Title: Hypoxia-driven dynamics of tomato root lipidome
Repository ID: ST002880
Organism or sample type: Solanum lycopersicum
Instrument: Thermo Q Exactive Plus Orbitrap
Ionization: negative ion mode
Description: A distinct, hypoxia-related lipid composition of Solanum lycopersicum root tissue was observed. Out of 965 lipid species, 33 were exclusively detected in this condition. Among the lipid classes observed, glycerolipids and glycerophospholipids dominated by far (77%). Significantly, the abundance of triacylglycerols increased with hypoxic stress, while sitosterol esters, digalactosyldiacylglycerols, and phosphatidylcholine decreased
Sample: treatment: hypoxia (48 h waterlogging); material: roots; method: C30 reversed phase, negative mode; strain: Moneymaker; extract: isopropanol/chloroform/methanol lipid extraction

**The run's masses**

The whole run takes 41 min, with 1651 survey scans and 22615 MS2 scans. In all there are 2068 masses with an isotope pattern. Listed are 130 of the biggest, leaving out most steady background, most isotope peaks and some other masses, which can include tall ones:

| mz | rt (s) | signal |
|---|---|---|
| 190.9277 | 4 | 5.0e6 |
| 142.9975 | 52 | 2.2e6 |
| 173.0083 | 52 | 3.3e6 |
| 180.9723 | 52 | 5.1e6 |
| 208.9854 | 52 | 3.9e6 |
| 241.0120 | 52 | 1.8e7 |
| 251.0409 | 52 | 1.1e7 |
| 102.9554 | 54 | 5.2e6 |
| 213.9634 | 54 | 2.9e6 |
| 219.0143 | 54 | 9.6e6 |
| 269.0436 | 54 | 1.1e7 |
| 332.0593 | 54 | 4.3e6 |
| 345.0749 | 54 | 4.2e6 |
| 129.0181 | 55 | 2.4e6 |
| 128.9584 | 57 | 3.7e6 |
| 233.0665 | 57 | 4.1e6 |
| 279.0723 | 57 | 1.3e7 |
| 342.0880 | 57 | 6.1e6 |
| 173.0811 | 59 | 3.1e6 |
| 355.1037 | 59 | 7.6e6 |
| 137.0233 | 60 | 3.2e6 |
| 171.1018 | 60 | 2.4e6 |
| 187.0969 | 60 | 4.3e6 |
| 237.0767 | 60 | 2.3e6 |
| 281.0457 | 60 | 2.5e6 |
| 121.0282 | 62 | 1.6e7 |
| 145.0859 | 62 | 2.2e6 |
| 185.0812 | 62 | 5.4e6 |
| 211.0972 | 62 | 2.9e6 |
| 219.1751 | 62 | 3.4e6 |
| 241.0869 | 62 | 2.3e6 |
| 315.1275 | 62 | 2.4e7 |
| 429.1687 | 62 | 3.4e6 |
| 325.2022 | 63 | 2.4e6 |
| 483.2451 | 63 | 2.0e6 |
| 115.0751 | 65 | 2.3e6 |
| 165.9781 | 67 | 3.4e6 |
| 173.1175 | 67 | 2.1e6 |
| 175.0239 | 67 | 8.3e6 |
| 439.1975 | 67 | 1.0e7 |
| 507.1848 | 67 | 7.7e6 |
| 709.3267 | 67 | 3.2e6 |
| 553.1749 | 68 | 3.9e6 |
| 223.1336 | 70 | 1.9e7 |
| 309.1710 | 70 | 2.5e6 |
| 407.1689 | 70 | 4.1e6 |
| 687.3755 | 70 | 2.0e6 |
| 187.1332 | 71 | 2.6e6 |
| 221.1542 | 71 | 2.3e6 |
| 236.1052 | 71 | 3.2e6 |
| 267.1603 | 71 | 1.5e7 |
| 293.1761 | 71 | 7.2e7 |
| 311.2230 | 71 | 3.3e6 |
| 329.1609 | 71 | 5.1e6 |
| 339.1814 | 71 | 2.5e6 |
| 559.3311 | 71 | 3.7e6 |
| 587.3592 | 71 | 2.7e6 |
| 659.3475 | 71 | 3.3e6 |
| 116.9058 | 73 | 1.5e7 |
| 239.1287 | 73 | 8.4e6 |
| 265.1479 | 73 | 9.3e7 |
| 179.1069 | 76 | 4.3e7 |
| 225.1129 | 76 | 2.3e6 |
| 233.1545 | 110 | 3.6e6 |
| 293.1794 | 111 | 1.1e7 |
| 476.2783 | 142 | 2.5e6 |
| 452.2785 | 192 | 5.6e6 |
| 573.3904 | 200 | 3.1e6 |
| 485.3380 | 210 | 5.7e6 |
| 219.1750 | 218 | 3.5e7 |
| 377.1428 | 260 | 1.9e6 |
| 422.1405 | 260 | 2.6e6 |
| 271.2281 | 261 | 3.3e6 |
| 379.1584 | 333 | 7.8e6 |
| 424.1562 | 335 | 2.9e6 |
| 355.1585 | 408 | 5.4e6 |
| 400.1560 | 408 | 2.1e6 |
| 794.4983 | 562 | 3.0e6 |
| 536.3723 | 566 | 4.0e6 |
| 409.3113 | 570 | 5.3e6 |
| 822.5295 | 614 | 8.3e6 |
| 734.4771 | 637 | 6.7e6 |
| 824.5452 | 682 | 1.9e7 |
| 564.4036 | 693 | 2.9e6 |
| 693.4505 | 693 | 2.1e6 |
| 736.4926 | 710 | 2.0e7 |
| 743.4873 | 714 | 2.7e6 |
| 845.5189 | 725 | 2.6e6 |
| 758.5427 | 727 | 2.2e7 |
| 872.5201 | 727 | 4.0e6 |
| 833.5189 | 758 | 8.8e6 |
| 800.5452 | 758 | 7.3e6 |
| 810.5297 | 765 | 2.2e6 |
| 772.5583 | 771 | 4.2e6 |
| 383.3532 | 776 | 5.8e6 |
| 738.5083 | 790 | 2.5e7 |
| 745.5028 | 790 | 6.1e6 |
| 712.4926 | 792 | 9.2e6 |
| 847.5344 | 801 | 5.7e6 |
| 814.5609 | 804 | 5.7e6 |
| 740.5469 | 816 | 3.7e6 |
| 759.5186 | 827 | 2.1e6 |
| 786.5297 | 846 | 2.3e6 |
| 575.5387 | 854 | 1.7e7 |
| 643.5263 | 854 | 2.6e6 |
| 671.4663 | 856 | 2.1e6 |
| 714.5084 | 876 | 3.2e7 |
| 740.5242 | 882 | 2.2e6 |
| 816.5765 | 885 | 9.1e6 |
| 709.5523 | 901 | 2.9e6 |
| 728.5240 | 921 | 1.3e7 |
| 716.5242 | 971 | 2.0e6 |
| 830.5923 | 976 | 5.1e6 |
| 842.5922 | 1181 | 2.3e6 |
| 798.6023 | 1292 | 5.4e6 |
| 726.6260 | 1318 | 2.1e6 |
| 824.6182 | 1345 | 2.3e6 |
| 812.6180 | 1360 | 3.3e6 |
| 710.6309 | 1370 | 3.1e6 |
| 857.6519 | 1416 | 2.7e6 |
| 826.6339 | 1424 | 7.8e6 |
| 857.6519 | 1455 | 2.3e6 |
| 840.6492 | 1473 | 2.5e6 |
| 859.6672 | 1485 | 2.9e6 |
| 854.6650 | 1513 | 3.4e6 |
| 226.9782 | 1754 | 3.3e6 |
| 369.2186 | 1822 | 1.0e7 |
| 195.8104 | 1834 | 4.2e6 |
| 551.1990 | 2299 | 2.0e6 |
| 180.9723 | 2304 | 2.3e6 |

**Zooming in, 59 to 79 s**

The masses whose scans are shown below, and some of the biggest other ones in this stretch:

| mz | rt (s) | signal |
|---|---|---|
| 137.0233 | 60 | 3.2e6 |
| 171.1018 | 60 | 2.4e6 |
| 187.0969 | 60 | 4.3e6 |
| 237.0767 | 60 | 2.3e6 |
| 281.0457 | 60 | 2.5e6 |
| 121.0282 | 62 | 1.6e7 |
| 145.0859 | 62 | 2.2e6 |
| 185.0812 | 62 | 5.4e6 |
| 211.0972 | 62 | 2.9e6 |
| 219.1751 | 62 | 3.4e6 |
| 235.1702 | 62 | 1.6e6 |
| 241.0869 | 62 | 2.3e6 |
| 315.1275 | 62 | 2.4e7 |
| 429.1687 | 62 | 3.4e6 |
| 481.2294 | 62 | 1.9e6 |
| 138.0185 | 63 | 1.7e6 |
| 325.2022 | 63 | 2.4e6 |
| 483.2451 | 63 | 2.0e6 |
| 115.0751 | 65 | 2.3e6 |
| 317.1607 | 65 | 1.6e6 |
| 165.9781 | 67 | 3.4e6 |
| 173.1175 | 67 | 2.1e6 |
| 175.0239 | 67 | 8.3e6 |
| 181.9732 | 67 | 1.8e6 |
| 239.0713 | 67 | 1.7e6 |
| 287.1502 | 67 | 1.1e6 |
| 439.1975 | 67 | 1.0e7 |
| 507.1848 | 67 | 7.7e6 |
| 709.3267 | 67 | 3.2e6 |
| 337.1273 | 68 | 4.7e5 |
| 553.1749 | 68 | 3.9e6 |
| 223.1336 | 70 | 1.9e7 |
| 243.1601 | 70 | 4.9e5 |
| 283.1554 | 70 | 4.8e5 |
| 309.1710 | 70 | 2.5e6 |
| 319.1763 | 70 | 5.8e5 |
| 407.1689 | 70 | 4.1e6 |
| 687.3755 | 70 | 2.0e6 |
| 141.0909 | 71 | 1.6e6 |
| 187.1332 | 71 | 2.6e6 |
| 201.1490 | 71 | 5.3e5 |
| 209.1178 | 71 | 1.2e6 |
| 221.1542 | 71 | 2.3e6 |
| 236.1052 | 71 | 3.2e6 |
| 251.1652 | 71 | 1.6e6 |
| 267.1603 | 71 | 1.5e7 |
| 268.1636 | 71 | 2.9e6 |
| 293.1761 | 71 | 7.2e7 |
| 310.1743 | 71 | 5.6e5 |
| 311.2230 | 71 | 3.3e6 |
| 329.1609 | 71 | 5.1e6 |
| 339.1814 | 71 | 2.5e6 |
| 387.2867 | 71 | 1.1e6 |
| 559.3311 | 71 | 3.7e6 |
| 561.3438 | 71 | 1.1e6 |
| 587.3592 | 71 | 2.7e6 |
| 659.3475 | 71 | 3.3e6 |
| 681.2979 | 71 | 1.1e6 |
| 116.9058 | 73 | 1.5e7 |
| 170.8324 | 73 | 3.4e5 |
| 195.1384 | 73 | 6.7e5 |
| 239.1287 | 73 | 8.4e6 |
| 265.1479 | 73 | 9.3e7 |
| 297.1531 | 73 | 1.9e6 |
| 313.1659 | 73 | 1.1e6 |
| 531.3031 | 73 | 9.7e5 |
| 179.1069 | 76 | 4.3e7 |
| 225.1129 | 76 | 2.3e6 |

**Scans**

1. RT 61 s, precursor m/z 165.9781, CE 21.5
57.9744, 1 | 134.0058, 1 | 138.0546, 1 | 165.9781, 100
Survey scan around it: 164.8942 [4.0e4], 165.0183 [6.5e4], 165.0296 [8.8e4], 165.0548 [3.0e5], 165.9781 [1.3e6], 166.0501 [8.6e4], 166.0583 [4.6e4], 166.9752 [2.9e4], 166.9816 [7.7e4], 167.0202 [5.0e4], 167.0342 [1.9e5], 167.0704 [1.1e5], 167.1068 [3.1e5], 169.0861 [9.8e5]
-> Likely inorganic or metal-containing ion. This scan alone may not settle the call.

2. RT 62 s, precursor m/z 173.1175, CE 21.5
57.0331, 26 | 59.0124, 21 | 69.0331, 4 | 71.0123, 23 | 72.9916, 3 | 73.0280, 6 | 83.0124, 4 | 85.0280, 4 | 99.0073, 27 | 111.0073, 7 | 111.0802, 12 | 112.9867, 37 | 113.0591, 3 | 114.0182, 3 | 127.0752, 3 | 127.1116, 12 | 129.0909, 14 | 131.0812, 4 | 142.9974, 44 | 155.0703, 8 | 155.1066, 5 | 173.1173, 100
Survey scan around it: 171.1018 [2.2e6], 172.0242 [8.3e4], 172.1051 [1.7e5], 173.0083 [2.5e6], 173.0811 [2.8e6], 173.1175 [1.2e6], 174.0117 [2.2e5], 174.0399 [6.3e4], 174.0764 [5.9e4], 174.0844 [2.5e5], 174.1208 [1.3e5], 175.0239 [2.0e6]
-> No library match. No confident formula. The spectrum may be mixed.

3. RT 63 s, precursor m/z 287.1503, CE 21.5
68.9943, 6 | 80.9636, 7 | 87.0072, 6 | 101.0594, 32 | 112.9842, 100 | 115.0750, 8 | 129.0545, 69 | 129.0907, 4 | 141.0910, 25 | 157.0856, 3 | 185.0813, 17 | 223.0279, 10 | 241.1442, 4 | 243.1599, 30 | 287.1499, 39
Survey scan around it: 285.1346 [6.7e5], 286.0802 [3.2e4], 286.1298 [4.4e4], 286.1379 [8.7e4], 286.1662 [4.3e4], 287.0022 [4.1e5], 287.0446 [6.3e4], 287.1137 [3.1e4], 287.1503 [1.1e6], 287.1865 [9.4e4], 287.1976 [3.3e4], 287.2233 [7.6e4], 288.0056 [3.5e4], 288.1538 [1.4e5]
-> Ion formula probably C14H23O6-. Another ion of the same compound would help confirm this.

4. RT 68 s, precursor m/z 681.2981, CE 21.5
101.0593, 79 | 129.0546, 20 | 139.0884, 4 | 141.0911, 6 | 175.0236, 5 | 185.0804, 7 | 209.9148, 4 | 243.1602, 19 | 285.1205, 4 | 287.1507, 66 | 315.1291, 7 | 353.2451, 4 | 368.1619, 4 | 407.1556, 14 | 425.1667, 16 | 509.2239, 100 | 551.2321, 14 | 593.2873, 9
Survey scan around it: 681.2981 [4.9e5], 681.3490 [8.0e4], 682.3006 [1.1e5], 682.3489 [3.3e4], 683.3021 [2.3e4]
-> C30H49O17-; most likely C29H48O15 as [M+HCOO]-. No structure assigned. Class: Saccharolipids.
Ranked candidates for C29H48O15 [M+HCOO]-: 0.07 CCC(C)C(=O)OC1C(CO)OC(OC2(CO)OC(COC(C)=O)C(O)C2O)C(OC(=O)C(C)CC)C1OC(=O)C(C)CC | 0.05 CCCCC(=O)OC1C(CO)OC(OC2(CO)OC(CO)C(OC(C)=O)C2O)C(OC(=O)CCCC)C1OC(=O)CCCC | 0.03 CCC(C)C(=O)OC1C(COC(C)=O)OC(OC2(CO)OC(CO)C(O)C2O)C(OC(=O)C(C)CC)C1OC(=O)C(C)CC (in silico) | 0.85 none of these
Fragment ions: 509.2239 C22H37O13- | 425.1667 C17H29O12- | 407.1556 C17H27O11- | 315.1291 C11H23O10- | 287.1507 C14H23O6- | 243.1602 C13H23O4- | 141.0911 C8H13O2-

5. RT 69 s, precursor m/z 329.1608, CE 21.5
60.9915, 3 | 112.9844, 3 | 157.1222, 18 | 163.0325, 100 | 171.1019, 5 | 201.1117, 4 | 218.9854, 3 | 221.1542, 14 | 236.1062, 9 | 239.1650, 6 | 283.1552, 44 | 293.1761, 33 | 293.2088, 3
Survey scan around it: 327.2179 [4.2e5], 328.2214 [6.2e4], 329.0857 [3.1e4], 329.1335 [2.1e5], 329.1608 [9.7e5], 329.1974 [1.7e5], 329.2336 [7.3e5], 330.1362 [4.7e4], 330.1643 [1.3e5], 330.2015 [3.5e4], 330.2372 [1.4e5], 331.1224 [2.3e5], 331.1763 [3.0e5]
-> Ion formula probably C16H25O7-. The spectrum may be mixed.

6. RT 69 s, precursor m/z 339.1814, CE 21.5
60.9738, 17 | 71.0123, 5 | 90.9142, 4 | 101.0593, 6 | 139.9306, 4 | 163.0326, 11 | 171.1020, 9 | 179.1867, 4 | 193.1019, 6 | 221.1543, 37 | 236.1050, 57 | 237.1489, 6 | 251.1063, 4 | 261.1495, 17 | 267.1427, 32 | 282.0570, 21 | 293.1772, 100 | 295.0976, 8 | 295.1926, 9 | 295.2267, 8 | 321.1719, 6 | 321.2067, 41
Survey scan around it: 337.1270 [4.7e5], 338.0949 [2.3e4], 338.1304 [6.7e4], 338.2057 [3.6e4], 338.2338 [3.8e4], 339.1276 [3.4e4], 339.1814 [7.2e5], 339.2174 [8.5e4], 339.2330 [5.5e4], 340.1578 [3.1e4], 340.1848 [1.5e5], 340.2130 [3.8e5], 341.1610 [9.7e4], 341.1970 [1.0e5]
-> Composition C18H27O6-; not identified further.

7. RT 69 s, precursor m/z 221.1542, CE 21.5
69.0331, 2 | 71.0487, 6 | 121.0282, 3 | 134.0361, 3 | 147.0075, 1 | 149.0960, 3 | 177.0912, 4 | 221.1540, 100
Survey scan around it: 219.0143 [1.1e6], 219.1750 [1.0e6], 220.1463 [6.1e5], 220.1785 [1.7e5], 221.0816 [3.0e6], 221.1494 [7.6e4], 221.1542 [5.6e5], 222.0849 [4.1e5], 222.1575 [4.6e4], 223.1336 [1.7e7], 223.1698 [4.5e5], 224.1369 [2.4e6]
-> Elutes with scan 6, whose fragments include this mass, so it may be a piece formed before the scan. From this scan alone: Ion formula probably C14H21O2-. This scan alone may not settle the call. The spectrum may be mixed.

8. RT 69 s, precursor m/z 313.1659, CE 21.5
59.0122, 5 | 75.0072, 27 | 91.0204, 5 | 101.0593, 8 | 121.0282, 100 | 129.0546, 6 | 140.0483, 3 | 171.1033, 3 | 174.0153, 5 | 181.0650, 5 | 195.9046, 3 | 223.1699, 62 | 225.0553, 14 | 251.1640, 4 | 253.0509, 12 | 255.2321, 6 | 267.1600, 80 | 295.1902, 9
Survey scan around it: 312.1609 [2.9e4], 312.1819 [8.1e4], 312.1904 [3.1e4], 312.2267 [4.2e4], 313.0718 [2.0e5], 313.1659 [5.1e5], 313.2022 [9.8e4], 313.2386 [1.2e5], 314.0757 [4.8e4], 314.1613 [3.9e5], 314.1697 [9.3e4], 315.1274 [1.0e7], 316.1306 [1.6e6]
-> Ion formula probably C16H25O6-.

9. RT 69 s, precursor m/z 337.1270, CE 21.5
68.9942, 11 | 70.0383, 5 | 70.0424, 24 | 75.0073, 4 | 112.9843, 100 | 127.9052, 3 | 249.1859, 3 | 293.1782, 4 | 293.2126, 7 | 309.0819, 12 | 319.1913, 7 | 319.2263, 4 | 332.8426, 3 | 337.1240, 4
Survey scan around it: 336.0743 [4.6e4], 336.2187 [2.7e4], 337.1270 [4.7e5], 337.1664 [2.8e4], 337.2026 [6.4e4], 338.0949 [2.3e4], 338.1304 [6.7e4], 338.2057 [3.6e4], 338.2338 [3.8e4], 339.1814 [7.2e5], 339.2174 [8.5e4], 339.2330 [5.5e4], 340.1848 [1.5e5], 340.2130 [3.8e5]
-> Composition C15H22NaO7-; not identified further. Another ion of the same compound would help confirm this.

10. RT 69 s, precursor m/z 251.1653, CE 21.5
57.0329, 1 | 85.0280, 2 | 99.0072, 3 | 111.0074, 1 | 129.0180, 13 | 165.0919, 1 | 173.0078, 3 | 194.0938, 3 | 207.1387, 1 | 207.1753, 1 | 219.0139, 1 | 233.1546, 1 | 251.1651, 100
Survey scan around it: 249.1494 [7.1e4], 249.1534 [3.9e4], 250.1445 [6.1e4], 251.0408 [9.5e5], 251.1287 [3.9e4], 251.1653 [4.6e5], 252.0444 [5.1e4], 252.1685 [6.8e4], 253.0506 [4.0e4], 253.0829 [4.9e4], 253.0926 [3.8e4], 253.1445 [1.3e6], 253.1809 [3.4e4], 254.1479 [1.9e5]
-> Ion formula probably C15H23O3-. The spectrum may be mixed.

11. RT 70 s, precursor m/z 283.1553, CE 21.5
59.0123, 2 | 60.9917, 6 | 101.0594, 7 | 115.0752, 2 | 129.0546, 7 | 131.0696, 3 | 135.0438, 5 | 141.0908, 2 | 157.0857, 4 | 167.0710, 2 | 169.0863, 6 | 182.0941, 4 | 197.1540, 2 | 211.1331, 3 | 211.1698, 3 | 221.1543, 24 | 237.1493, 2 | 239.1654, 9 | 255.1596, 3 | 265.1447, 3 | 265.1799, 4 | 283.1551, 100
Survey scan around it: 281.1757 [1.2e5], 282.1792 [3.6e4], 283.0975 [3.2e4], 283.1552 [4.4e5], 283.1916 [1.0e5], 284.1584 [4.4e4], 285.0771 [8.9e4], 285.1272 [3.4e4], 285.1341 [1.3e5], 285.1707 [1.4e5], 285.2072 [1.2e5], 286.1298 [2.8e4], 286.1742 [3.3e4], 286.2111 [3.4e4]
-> Composition C15H23O5-; not identified further.
Fragment ions: 283.1551 C15H23O5- precursor | 265.1447 C15H21O4- | 255.1596 C14H23O4- | 239.1654 C14H23O3- | 237.1493 C14H21O3- | 221.1543 C14H21O2- | 211.1698 C13H23O2- | 211.1331 C12H19O3- | 197.1540 C12H21O2- | 182.0941 C10H14O3-• | 169.0863 C9H13O3- | 167.0710 C9H11O3-

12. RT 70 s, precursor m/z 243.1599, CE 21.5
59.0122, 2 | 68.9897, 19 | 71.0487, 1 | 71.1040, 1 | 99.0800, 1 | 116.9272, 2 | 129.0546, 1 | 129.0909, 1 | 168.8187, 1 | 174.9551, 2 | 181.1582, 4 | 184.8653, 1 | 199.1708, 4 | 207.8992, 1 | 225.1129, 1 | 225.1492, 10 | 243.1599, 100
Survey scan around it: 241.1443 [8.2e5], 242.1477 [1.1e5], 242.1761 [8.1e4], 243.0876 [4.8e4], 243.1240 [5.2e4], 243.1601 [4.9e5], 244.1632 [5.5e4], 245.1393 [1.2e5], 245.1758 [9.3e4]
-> Appears at about the same time as scan 4, which has this ion among its fragments, so it may be a piece formed before the scan. From this scan alone: Ion formula probably C13H23O4-. This scan alone may not settle the call.

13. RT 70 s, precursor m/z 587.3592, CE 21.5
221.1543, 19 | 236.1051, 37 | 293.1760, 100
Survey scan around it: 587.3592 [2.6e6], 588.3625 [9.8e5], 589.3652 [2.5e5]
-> Elutes with scan 6, and together they fit one molecule, C17H26O4, as [M+HCOO]- there and [2M-H]- here. That would make the ion C34H51O8-.
Fragment ions: 293.1760 C17H25O4- | 236.1051 C13H16O4-• | 221.1543 C14H21O2-

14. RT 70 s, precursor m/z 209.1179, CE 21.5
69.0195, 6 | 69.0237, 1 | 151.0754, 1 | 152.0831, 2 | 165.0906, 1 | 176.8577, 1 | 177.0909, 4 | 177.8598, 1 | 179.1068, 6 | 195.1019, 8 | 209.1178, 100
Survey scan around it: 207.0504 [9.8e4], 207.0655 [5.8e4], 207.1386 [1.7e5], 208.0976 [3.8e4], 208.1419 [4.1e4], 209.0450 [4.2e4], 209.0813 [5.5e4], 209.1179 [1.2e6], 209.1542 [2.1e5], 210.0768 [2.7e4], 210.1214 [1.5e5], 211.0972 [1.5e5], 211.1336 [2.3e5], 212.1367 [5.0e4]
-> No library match. No confident formula. Neutral losses: CH2O to 179.1068, CH4O to 177.0909.

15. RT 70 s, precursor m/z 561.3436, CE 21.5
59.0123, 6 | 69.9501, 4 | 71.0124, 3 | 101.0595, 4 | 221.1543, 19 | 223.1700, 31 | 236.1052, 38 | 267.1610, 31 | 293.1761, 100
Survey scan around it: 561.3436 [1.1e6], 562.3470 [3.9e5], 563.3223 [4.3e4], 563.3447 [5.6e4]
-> Ion formula probably C32H49O8-.
Fragment ions: 293.1761 C17H25O4- | 267.1610 C15H23O4- | 236.1052 C13H16O4-• | 223.1700 C14H23O2- | 221.1543 C14H21O2-

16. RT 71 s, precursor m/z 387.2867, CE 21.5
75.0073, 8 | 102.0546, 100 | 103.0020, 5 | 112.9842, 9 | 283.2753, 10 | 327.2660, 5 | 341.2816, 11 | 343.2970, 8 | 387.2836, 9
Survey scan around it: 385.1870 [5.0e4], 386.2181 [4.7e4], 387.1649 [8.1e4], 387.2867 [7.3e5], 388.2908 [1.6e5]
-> Ion formula probably C20H39N2O5-.

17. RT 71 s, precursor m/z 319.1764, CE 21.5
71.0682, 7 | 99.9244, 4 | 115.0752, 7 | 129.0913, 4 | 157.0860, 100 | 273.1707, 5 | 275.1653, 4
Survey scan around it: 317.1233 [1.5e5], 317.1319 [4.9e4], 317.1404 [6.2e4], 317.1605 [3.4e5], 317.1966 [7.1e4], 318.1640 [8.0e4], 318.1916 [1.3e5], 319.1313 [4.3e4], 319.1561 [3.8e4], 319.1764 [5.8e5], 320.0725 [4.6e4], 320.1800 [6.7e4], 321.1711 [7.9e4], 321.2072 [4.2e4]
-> Composition C15H27O7-; not identified further.

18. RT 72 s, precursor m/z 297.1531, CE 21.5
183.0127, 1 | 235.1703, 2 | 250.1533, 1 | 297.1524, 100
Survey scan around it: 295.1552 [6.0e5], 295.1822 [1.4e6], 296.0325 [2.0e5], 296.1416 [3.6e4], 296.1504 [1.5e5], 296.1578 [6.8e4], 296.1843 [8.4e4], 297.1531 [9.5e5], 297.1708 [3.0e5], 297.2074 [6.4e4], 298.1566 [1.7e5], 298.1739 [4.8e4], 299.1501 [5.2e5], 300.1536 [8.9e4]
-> C16H25O3S-; most likely C16H26O3S as [M-H]-. No structure assigned. Class: Benzene and substituted derivatives. This scan alone may not settle the call.
Fragment ions: 297.1524 C16H25O3S- precursor | 235.1703 C15H23O2- | 183.0127 C8H7O3S-

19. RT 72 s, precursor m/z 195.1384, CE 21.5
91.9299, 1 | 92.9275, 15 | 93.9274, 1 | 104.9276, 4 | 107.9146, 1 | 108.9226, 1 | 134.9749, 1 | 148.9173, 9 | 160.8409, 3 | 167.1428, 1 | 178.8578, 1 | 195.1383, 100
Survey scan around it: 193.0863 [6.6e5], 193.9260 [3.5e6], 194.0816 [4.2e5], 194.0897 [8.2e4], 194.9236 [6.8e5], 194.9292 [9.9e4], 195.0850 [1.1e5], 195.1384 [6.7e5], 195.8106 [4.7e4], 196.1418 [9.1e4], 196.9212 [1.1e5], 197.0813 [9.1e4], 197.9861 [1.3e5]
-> Likely inorganic or metal-containing ion. The spectrum may be mixed.

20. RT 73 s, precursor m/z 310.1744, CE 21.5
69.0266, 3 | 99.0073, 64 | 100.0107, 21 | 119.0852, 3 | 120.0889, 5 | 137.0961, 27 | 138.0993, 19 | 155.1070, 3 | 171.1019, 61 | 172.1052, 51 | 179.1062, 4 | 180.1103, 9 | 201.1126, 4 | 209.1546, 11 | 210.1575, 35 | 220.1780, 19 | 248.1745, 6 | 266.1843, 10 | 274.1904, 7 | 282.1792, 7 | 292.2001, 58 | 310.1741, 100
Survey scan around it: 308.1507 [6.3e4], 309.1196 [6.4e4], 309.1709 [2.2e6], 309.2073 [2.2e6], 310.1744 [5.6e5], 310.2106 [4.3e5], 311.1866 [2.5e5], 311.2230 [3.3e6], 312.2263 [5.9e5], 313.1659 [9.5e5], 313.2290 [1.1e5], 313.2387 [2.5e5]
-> Ion formula probably C17H25O5-. What was isolated is the M+1 isotope of that ion.

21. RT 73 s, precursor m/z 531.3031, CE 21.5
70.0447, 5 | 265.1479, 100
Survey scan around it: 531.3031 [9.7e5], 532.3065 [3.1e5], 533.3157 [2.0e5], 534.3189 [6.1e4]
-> Ion formula probably C24H51O8S2-. Another ion of the same compound would help confirm this.
Fragment ions: 265.1479 C12H25O4S-

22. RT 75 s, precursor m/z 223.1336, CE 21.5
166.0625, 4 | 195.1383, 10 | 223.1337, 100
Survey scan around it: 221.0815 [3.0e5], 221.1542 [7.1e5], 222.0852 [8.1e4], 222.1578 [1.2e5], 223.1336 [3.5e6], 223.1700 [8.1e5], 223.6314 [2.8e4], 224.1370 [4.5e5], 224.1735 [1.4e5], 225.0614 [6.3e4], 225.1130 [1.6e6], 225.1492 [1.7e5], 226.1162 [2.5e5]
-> Comes out with scan 11, and together they fit one molecule, C13H20O3, as [M+CH3COO]- there and [M-H]- here. That would make the ion C13H19O3-.
Fragment ions: 223.1337 C13H19O3- precursor | 195.1383 C12H19O2-

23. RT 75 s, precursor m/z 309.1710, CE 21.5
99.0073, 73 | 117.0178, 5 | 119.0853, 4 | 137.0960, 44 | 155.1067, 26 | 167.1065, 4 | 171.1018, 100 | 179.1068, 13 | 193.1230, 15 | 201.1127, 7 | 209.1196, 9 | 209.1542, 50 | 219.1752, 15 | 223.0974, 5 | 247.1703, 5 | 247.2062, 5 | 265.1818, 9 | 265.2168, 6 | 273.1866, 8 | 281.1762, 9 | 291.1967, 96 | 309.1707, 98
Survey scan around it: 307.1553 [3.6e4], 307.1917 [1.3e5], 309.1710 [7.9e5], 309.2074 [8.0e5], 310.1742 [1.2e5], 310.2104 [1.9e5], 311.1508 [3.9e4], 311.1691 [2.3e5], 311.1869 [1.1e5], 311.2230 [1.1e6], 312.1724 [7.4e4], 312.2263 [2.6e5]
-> C17H25O5-; most likely C17H26O5 as [M-H]-. No structure assigned. This scan alone may not settle the call. The spectrum may be mixed.
Fragment ions: 309.1707 C17H25O5- precursor | 281.1762 C16H25O4- | 265.1818 C16H25O3- | 247.1703 C16H23O2- | 223.0974 C12H15O4- | 219.1752 C15H23O- | 209.1542 C13H21O2- | 201.1127 C10H17O4- | 193.1230 C12H17O2- | 179.1068 C11H15O2- | 171.1018 C9H15O3- | 155.1067 C9H15O2-

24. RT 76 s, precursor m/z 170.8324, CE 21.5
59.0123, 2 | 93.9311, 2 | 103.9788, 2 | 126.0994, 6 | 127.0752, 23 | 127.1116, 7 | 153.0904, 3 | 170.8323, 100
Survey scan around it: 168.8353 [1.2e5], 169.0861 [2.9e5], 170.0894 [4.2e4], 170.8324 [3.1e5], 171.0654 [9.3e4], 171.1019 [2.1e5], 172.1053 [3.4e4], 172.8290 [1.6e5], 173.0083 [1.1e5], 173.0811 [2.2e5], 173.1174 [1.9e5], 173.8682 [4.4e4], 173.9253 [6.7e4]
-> Likely inorganic or metal-containing ion. This scan alone may not settle the call. The spectrum may be mixed.

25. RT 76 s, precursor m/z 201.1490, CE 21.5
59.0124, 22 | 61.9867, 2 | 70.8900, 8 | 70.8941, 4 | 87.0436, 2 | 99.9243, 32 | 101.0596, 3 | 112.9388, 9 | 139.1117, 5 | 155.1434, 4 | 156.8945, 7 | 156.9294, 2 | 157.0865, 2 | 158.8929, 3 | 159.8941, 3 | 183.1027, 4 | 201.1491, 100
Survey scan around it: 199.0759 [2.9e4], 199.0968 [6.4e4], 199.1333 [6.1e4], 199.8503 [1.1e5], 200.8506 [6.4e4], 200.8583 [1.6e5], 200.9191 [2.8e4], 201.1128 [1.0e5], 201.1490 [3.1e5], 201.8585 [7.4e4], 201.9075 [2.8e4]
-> Ion formula probably C11H21O3-. The spectrum may be mixed.

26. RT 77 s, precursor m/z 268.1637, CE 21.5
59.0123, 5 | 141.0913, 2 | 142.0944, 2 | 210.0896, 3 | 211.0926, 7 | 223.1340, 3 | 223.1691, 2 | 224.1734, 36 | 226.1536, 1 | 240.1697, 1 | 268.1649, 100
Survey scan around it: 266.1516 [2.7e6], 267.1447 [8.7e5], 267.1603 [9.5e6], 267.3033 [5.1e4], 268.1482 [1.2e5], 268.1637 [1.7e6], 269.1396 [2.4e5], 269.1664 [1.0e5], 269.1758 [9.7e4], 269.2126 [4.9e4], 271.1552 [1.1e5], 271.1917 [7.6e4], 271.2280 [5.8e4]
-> Composition C15H23O4-; not identified further. What was isolated is the M+1 isotope of that ion.

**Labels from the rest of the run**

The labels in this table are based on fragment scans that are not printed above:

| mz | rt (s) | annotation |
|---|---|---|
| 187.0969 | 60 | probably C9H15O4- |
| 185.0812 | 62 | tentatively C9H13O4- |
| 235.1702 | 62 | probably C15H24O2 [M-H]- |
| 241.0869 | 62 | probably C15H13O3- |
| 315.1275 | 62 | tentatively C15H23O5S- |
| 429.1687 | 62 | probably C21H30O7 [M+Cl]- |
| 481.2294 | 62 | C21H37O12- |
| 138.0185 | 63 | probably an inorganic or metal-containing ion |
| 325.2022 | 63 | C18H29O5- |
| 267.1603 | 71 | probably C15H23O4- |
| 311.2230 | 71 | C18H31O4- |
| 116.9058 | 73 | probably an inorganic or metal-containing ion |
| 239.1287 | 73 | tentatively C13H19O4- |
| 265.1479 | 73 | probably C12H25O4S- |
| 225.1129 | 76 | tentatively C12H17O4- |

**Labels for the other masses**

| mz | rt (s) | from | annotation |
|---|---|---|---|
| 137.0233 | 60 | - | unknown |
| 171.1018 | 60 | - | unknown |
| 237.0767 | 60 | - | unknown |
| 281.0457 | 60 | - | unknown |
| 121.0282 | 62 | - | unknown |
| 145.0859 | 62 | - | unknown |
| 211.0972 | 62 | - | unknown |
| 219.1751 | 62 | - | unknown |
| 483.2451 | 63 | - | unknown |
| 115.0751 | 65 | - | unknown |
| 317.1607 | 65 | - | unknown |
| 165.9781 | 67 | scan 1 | probably an inorganic or metal-containing ion |
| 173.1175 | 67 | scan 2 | unknown |
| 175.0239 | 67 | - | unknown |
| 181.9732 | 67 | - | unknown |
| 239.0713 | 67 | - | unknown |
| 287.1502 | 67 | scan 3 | tentatively C14H23O6- |
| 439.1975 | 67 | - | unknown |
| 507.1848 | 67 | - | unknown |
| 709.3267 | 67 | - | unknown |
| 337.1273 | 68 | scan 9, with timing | probably C15H22NaO7-, though it may just be [M+CF3COO]- of the molecule that gives 283.1554 (C13H20O3) |
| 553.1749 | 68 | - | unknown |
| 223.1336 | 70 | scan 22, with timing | probably [M-H]- of the molecule that gives 283.1554 (C13H20O3) |
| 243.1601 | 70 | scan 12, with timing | C13H23O4-, probably an in-source fragment of the molecule that gives 681.2979 (C29H48O15) |
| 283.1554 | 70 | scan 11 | C15H23O5-, which with 223.1336 fits [M+CH3COO]- of C13H20O3 |
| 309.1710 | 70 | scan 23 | probably C17H26O5 [M-H]- (the spectrum may be mixed) |
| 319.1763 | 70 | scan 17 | probably C15H27O7- |
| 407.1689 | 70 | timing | probably [M+HCOO+HCOONa]- of the molecule that gives 339.1814 (C17H26O4) |
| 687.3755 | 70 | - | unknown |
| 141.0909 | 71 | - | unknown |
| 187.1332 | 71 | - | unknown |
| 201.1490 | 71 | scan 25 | tentatively C11H21O3- (the spectrum may be mixed) |
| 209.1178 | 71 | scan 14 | unknown |
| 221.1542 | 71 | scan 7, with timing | C14H21O2-, probably an in-source fragment of the molecule that gives 587.3592 (tentatively C34H51O8-) |
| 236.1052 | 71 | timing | probably an in-source fragment of the molecule that gives 587.3592 (tentatively C34H51O8-) |
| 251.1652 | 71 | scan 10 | tentatively C15H23O3- (the spectrum may be mixed) |
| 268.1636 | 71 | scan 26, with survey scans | probably an isotope peak of 267.1603 |
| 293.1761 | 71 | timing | probably [M-H]- of the molecule that gives 339.1814 (C17H26O4) |
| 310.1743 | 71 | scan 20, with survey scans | probably an isotope peak of 309.1710 |
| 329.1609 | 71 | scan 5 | tentatively C16H25O7- (the spectrum may be mixed) |
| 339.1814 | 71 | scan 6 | probably C18H27O6-, which with 293.1761, 407.1689 and 587.3592 fits [M+HCOO]- of C17H26O4 |
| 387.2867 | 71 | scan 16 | tentatively C20H39N2O5- |
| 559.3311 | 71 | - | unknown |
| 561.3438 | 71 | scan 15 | tentatively C32H49O8- |
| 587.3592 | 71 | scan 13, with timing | probably [2M-H]- of the molecule that gives 339.1814 (C17H26O4) |
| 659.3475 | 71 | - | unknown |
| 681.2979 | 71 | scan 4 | probably C29H48O15 [M+HCOO]- |
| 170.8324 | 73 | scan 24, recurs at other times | probably an inorganic or metal-containing ion (perhaps background, or a peak's tail) |
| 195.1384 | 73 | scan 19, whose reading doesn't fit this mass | unknown |
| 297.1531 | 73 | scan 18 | probably C16H26O3S [M-H]- |
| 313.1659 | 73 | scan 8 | tentatively C16H25O6- |
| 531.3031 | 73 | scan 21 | tentatively C24H51O8S2- |
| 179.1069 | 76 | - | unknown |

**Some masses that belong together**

- At 70 s, 2 masses probably come from one molecule, C13H20O3: 283.1554 [M+CH3COO]- and 223.1336 [M-H]-.
- At 71 s, 2 masses probably come from one molecule, C29H48O15: 681.2979 [M+HCOO]- and 243.1601 fragment.
- At 71 s, 4 masses probably come from one molecule, C17H26O4: 339.1814 [M+HCOO]-, 293.1761 [M-H]-, 407.1689 [M+HCOO+HCOONa]- and 587.3592 [2M-H]-.